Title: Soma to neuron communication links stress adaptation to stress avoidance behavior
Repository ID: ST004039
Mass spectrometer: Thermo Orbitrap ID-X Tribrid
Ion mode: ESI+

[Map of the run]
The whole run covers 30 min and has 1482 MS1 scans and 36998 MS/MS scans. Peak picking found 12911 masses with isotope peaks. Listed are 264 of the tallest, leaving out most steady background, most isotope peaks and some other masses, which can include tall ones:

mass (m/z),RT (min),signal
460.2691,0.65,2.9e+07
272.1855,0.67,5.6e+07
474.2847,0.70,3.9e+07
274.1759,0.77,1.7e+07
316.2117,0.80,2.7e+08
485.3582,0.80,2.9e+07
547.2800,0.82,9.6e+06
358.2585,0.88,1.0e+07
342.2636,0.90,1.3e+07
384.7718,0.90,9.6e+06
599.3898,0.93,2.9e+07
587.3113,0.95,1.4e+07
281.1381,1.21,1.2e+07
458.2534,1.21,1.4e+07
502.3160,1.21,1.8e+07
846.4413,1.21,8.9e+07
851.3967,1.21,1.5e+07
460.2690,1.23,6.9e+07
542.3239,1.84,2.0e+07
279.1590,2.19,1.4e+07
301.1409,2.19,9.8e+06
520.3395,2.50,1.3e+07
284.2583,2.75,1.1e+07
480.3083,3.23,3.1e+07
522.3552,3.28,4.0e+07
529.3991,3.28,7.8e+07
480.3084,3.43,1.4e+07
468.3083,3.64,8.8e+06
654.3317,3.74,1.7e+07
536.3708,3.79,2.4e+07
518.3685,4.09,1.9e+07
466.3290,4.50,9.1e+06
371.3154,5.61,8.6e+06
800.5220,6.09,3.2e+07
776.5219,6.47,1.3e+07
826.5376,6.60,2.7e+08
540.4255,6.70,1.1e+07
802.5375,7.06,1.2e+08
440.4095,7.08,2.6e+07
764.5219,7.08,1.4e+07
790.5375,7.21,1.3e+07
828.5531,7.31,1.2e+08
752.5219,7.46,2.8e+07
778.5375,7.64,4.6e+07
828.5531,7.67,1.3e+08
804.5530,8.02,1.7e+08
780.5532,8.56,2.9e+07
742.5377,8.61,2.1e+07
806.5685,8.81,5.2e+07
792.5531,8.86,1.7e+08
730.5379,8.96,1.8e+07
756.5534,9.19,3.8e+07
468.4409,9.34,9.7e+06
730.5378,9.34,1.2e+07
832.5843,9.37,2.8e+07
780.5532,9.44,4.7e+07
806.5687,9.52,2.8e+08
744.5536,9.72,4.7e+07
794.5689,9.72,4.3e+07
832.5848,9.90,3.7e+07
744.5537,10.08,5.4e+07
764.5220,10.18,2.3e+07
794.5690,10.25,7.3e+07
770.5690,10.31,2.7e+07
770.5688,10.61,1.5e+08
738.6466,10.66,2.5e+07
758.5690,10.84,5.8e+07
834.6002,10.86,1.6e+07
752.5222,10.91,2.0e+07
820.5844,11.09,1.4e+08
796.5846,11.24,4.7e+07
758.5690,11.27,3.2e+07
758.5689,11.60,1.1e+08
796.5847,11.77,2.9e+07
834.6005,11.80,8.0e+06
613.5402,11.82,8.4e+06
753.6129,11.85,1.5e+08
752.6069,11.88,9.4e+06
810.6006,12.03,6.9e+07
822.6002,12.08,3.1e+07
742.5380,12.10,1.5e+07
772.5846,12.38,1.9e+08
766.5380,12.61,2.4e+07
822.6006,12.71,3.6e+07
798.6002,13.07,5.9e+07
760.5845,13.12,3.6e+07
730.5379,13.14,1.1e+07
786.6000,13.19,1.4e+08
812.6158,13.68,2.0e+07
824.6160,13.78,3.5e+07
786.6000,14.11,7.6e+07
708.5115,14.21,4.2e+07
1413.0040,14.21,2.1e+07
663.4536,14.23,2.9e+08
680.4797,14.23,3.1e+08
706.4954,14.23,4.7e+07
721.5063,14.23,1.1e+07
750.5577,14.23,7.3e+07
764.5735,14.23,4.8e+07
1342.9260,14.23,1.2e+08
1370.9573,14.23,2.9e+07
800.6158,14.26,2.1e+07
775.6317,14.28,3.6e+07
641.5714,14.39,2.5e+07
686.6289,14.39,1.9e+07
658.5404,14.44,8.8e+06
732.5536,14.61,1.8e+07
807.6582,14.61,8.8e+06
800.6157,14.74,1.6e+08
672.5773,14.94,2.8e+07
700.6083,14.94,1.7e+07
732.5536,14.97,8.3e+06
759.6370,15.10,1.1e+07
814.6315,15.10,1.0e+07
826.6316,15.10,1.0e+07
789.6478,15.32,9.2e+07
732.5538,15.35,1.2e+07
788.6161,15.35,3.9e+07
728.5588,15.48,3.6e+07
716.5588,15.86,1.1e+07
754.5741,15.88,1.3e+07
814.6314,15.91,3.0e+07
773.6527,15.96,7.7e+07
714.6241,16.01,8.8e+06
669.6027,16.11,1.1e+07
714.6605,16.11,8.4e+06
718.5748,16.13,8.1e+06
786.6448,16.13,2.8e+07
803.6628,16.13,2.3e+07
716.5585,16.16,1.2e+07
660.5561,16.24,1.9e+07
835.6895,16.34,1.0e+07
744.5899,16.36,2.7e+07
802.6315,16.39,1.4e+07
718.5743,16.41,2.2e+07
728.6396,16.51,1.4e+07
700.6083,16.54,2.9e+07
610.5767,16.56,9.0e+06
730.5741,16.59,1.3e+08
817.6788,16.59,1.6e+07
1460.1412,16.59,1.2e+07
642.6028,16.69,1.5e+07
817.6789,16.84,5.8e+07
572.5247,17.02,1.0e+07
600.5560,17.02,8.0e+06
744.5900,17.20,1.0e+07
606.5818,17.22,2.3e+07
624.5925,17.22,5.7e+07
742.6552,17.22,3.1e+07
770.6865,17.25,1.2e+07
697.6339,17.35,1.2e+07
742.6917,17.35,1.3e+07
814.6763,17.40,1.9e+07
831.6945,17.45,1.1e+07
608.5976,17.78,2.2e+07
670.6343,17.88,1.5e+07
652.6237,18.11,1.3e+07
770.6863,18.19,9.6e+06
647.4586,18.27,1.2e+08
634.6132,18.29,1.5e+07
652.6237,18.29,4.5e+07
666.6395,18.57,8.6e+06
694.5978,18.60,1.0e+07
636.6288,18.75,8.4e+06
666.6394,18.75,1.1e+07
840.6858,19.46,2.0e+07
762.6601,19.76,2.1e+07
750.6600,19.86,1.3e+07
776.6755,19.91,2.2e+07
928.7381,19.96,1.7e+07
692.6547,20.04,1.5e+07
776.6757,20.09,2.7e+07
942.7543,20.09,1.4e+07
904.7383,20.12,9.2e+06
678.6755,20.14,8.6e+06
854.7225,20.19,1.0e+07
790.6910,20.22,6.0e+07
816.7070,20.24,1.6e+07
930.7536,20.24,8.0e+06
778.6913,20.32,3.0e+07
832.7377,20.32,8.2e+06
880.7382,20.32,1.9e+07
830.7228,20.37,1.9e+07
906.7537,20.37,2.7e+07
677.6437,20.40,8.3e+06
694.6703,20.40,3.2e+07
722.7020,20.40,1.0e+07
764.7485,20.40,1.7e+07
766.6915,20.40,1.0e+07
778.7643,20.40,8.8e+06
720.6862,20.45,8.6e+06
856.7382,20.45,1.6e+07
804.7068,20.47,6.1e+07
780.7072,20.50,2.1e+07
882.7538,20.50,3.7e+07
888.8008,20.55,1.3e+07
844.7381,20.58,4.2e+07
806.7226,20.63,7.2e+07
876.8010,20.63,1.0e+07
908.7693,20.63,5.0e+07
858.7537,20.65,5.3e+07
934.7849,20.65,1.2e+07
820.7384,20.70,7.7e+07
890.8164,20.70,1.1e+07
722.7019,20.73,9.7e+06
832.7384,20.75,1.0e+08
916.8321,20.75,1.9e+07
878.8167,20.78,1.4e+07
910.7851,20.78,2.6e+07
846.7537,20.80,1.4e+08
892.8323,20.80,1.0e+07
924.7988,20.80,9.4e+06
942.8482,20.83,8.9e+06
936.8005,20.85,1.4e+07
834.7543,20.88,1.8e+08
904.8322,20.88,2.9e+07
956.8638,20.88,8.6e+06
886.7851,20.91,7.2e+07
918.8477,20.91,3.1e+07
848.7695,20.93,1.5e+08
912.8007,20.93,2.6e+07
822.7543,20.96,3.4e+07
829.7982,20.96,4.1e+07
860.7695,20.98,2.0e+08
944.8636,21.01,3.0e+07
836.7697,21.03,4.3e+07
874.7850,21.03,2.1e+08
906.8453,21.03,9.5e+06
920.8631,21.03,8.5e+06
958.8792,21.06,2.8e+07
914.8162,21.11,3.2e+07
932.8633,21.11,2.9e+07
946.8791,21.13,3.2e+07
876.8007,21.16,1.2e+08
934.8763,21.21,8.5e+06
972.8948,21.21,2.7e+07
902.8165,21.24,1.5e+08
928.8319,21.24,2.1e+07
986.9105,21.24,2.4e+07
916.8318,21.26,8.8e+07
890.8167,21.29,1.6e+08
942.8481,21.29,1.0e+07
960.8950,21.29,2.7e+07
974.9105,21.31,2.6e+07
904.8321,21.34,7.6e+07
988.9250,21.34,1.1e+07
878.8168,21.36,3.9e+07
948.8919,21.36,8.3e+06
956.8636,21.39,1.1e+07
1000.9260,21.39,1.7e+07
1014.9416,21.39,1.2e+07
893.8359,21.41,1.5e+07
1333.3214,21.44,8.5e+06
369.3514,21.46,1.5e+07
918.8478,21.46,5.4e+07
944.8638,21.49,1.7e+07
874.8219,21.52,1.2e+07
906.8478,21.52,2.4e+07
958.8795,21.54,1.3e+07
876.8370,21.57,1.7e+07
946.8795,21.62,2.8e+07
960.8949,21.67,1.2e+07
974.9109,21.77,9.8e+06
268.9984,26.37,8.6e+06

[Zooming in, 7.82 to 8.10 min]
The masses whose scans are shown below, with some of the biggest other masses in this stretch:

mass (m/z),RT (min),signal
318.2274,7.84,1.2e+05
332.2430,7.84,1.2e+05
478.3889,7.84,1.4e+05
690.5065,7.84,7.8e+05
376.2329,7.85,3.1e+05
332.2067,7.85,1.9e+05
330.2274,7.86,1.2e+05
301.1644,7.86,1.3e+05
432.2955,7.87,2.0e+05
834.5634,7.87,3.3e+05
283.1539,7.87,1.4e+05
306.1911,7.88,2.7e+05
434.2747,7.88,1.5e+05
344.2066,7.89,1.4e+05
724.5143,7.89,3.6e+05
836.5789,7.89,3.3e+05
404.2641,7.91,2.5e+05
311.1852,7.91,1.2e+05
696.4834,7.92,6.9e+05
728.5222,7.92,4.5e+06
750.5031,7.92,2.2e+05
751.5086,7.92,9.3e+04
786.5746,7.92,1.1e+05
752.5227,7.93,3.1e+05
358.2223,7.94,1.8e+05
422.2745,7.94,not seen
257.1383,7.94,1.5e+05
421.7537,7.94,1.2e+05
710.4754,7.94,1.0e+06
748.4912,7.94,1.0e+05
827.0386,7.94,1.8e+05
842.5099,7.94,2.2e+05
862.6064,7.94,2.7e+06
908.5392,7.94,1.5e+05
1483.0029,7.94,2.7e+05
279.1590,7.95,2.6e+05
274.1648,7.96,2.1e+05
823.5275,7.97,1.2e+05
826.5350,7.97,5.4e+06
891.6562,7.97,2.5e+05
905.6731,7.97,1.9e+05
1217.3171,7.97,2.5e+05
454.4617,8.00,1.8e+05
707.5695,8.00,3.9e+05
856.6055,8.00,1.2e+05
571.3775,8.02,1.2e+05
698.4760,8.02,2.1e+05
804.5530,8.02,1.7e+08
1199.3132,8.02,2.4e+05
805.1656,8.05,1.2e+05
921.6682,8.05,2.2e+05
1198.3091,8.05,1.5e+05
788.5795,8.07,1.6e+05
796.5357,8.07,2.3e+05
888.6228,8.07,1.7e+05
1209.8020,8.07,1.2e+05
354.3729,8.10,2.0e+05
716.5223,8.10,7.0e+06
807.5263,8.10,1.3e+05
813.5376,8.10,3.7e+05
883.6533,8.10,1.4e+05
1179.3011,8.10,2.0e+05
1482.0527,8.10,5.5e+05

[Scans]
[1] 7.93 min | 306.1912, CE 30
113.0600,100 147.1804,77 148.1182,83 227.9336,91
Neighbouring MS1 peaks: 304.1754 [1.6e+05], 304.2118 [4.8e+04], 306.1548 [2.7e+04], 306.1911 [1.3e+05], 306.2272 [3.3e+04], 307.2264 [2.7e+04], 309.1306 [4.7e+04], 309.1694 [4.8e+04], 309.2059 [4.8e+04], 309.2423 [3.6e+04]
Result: Tentative composition C14H28NO6+. This scan alone may not settle the call.

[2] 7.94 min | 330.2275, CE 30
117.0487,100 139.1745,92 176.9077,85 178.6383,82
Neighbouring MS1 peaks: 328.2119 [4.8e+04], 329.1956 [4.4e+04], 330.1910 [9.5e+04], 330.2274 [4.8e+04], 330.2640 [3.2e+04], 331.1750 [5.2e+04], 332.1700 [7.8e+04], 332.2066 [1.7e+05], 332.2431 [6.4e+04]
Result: Tentative composition C17H32NO5+. This scan alone may not settle the call. Much of the strong signal is not assigned to this ion. The spectrum may be mixed.

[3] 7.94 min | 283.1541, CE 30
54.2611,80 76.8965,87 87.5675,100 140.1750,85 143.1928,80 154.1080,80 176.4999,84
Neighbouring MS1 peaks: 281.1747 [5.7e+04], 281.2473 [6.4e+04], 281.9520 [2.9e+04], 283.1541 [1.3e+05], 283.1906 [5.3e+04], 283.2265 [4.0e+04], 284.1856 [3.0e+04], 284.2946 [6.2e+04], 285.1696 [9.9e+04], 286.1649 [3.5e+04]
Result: The ion is C15H23O5+. This scan alone may not settle the call. Much of the strong signal is not assigned to this ion.

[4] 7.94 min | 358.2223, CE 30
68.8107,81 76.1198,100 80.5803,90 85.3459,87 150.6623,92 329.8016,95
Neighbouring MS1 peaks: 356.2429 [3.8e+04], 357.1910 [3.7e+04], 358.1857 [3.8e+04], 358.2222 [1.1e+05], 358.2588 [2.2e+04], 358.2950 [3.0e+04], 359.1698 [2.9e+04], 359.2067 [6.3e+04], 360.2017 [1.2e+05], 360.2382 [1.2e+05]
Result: Tentative composition C18H32NO6+. Another ion of the same compound would help confirm this. Much of the strong signal is not assigned to this ion.

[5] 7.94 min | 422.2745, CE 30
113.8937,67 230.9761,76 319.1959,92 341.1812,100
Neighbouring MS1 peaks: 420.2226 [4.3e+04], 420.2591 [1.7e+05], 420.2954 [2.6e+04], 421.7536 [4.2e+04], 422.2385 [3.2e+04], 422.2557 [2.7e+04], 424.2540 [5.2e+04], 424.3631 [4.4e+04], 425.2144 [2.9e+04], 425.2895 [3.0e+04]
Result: Tentative composition C20H40NO8+. Another ion of the same compound would help confirm this.

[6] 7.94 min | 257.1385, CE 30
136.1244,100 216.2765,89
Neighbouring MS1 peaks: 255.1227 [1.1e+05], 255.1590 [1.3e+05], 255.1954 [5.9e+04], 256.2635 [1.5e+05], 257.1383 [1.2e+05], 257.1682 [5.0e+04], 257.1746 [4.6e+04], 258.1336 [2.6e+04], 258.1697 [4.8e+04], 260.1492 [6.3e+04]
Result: Tentative composition C13H21O5+. Another ion of the same compound would help confirm this.

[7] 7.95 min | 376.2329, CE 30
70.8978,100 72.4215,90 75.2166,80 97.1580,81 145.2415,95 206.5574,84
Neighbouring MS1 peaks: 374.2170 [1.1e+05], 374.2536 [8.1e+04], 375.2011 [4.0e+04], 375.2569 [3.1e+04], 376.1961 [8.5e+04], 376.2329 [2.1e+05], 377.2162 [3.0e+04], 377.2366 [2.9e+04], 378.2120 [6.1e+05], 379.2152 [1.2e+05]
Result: Tentative composition C18H34NO7+. This scan alone may not settle the call. Much of the strong signal is not assigned to this ion.

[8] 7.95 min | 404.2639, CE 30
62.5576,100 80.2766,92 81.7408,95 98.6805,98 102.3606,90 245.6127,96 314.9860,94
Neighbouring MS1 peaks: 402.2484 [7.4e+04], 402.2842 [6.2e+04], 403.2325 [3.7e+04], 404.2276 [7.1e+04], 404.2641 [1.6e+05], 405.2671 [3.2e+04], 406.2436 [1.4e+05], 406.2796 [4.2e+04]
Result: Tentative composition C20H38NO7+. This scan alone may not settle the call. Much of the strong signal is not assigned to this ion.

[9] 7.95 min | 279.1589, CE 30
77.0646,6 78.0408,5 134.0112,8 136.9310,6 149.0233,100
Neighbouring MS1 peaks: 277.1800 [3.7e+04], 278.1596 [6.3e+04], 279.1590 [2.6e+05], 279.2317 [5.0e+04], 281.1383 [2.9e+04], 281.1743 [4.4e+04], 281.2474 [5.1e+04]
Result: C16H23O4+; most likely C16H22O4 as [M+H]+. No structure assigned.
Annotated peaks:
149.0233 C8H5O3+ loss of C8H18O
Chance of each structure for C16H22O4 [M+H]+:
Dibutyl phthalate, CCCCOC(=O)c1ccccc1C(=O)OCCCC (26%)
Diisobutyl phthalate, CC(C)COC(=O)c1ccccc1C(=O)OCC(C)C (4%)
Octyl hydrogen phthalate, CCCCCCCCOC(=O)c1ccccc1C(=O)O (4%)
other (66%)

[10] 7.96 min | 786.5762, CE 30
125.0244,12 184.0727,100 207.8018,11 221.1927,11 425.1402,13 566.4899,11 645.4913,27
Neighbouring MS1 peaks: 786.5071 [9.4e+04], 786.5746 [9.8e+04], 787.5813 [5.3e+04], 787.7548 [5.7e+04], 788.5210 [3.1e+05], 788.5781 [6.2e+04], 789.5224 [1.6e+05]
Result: Tentative composition C42H81N3O8P+. Another ion of the same compound would help confirm this.
Annotated peaks:
184.0727 C5H15NO4P+
566.4899 C31H69NO5P+

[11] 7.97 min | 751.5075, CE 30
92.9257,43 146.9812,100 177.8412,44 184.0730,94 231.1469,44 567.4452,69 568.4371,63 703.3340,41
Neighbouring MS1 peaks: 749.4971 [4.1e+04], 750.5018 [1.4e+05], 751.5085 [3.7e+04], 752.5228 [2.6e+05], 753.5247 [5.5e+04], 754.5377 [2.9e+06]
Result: The ion is C40H74NNaO8P+. What was isolated is the M+1 isotope of that ion.

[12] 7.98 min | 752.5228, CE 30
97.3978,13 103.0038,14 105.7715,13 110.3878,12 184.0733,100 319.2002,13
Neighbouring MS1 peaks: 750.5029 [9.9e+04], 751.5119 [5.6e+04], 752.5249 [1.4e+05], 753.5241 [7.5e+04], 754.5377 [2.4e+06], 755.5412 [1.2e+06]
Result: Likely the lipid PC 34:5 (C42H74NO8P, [M+H]+).
Annotated peaks:
184.0733 C5H15NO4P+

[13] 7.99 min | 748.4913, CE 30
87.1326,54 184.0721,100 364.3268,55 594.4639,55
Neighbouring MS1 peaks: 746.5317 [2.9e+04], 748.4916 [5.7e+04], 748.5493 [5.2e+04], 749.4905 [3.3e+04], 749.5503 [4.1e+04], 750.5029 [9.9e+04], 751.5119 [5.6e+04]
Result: Likely the lipid PC 34:7 (C42H70NO8P, [M+H]+).
Annotated peaks:
184.0721 C5H15NO4P+
594.4639 C35H65NO4P+ loss of C7H6O4

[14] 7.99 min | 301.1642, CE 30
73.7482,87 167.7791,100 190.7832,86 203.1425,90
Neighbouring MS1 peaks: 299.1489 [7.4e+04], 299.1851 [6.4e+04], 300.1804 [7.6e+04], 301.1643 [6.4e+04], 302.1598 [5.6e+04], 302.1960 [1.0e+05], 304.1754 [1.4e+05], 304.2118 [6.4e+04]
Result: Tentative composition C15H25O6+. Another ion of the same compound would help confirm this. Much of the strong signal is not assigned to this ion.

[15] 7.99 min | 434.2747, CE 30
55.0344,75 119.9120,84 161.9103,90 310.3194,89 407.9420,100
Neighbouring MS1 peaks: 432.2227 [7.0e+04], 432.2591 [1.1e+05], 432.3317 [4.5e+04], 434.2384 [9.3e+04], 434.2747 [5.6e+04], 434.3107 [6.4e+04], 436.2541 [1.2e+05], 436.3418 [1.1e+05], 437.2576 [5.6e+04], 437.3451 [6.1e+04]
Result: Tentative composition C21H40NO8+. This scan alone may not settle the call. Much of the strong signal is not assigned to this ion. The spectrum may be mixed.

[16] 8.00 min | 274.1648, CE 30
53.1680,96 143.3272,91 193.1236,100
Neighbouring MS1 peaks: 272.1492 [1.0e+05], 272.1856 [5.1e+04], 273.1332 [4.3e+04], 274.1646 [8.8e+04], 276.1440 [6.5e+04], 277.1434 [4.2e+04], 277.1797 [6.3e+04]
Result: The ion is C13H24NO5+. This scan alone may not settle the call.

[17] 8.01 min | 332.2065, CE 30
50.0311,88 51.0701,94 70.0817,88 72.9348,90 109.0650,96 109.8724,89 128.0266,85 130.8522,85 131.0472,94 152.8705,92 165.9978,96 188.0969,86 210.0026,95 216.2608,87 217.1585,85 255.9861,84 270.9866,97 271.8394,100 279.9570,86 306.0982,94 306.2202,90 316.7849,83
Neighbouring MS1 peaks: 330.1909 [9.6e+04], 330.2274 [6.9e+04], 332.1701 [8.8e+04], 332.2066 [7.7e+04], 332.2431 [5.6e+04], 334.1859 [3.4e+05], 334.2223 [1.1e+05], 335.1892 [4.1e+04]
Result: Tentative composition C16H30NO6+. This scan alone may not settle the call. Much of the strong signal is not assigned to this ion. The spectrum may be mixed.

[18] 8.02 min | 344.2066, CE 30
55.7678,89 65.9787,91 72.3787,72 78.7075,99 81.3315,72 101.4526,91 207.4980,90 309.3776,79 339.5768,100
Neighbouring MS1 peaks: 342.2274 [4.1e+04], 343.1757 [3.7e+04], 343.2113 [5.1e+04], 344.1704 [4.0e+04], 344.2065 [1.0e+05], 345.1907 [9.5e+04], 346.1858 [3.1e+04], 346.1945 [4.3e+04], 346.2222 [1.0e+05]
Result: Tentative composition C17H30NO6+. Another ion of the same compound would help confirm this. Much of the strong signal is not assigned to this ion.

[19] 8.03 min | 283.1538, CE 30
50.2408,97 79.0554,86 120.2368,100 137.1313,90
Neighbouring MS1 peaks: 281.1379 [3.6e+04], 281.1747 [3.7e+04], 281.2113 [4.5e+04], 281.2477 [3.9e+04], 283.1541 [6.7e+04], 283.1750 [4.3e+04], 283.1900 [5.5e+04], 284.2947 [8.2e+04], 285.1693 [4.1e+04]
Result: The ion is C15H23O5+. This scan alone may not settle the call. Much of the strong signal is not assigned to this ion. The spectrum may be mixed.

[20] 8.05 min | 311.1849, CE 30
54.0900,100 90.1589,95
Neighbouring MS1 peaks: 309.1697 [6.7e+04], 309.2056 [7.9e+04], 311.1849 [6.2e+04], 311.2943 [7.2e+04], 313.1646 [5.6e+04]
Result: Tentative composition C17H27O5+. Another ion of the same compound would help confirm this. Much of the strong signal is not assigned to this ion. The spectrum may be mixed.

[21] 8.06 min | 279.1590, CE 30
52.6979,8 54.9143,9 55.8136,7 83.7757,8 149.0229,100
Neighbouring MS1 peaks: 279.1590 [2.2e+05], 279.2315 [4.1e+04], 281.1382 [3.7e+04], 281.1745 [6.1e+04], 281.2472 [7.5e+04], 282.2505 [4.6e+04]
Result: C16H23O4+; most likely C16H22O4 as [M+H]+. No structure assigned. This scan alone may not settle the call.
Annotated peaks:
149.0229 C8H5O3+ loss of C8H18O
Chance of each structure for C16H22O4 [M+H]+:
Dibutyl phthalate, CCCCOC(=O)c1ccccc1C(=O)OCCCC (29%)
Diisobutyl phthalate, CC(C)COC(=O)c1ccccc1C(=O)OCC(C)C (13%)
Octyl hydrogen phthalate, CCCCCCCCOC(=O)c1ccccc1C(=O)O (3%)
other (55%)

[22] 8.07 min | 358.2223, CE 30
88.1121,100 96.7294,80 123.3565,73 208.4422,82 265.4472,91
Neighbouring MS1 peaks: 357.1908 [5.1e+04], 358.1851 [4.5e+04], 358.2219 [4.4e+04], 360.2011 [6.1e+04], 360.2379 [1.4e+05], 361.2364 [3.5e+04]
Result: Tentative composition C18H32NO6+. Another ion of the same compound would help confirm this. Much of the strong signal is not assigned to this ion. The spectrum may be mixed.

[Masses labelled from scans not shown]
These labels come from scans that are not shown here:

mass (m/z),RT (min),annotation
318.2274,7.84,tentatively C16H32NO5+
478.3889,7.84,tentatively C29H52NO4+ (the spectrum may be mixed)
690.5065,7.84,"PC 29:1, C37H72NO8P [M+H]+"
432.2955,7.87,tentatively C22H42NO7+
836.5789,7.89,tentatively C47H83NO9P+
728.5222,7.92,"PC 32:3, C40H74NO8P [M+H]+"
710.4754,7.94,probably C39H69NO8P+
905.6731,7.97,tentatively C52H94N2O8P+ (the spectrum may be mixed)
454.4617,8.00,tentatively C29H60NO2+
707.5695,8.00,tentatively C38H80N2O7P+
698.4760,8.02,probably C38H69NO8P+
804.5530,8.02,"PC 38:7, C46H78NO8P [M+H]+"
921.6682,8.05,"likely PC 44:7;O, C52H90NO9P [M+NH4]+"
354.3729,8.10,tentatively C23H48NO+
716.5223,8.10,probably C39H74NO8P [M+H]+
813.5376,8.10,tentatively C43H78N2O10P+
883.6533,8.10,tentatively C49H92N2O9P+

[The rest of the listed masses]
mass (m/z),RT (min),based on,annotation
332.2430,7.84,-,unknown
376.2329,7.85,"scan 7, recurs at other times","tentatively C18H34NO7+ (the spectrum may be mixed) (perhaps background, or a peak's tail)"
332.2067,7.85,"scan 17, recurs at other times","tentatively C16H30NO6+ (the spectrum may be mixed) (perhaps background, or a peak's tail)"
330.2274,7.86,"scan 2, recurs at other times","tentatively C17H32NO5+ (the spectrum may be mixed) (perhaps background, or a peak's tail)"
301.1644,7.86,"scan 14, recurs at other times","tentatively C15H25O6+ (the spectrum may be mixed) (perhaps background, or a peak's tail)"
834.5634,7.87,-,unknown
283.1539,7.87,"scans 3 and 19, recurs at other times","probably C15H23O5+ (the spectrum may be mixed) (perhaps background, or a peak's tail)"
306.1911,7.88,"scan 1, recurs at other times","tentatively C14H28NO6+ (perhaps background, or a peak's tail)"
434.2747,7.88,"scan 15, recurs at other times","tentatively C21H40NO8+ (the spectrum may be mixed) (perhaps background, or a peak's tail)"
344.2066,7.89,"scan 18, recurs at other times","tentatively C17H30NO6+ (the spectrum may be mixed) (perhaps background, or a peak's tail)"
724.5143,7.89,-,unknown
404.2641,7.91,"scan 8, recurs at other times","tentatively C20H38NO7+ (the spectrum may be mixed) (perhaps background, or a peak's tail)"
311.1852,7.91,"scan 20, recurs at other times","tentatively C17H27O5+ (the spectrum may be mixed) (perhaps background, or a peak's tail)"
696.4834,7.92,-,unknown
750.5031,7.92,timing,probably [M+Na]+ of the molecule that gives 728.5222 (PC 32:3)
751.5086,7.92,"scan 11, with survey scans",probably an isotope peak of 750.5031
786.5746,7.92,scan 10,tentatively C42H81N3O8P+
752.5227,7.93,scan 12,"likely PC 34:5, C42H74NO8P [M+H]+"
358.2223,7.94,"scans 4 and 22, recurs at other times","tentatively C18H32NO6+ (the spectrum may be mixed) (perhaps background, or a peak's tail)"
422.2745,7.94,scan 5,"tentatively C20H40NO8+ (not in the survey scan, so doubtful)"
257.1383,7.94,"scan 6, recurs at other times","tentatively C13H21O5+ (perhaps background, or a peak's tail)"
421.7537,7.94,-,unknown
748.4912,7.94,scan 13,"likely PC 34:7, C42H70NO8P [M+H]+"
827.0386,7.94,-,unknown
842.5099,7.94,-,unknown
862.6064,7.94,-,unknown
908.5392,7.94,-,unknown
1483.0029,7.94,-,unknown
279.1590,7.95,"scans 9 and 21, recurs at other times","probably C16H22O4 [M+H]+ (perhaps background, or a peak's tail)"
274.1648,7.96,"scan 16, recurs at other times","probably C13H24NO5+ (perhaps background, or a peak's tail)"
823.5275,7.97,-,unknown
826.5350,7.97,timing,probably [M+Na]+ of the molecule that gives 804.5530 (PC 38:7)
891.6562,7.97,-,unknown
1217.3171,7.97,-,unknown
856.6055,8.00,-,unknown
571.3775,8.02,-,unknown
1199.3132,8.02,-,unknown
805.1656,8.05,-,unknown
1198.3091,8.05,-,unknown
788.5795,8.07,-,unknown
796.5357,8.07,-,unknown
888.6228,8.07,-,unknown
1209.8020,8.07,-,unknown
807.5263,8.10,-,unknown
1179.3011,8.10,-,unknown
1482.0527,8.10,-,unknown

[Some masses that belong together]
- At 7.92 min, 2 masses probably come from one molecule, PC 32:3 (C40H74NO8P): 728.5222 [M+H]+ and 750.5031 [M+Na]+.
- At 8.02 min, 2 masses probably come from one molecule, PC 38:7 (C46H78NO8P): 804.5530 [M+H]+ and 826.5350 [M+Na]+.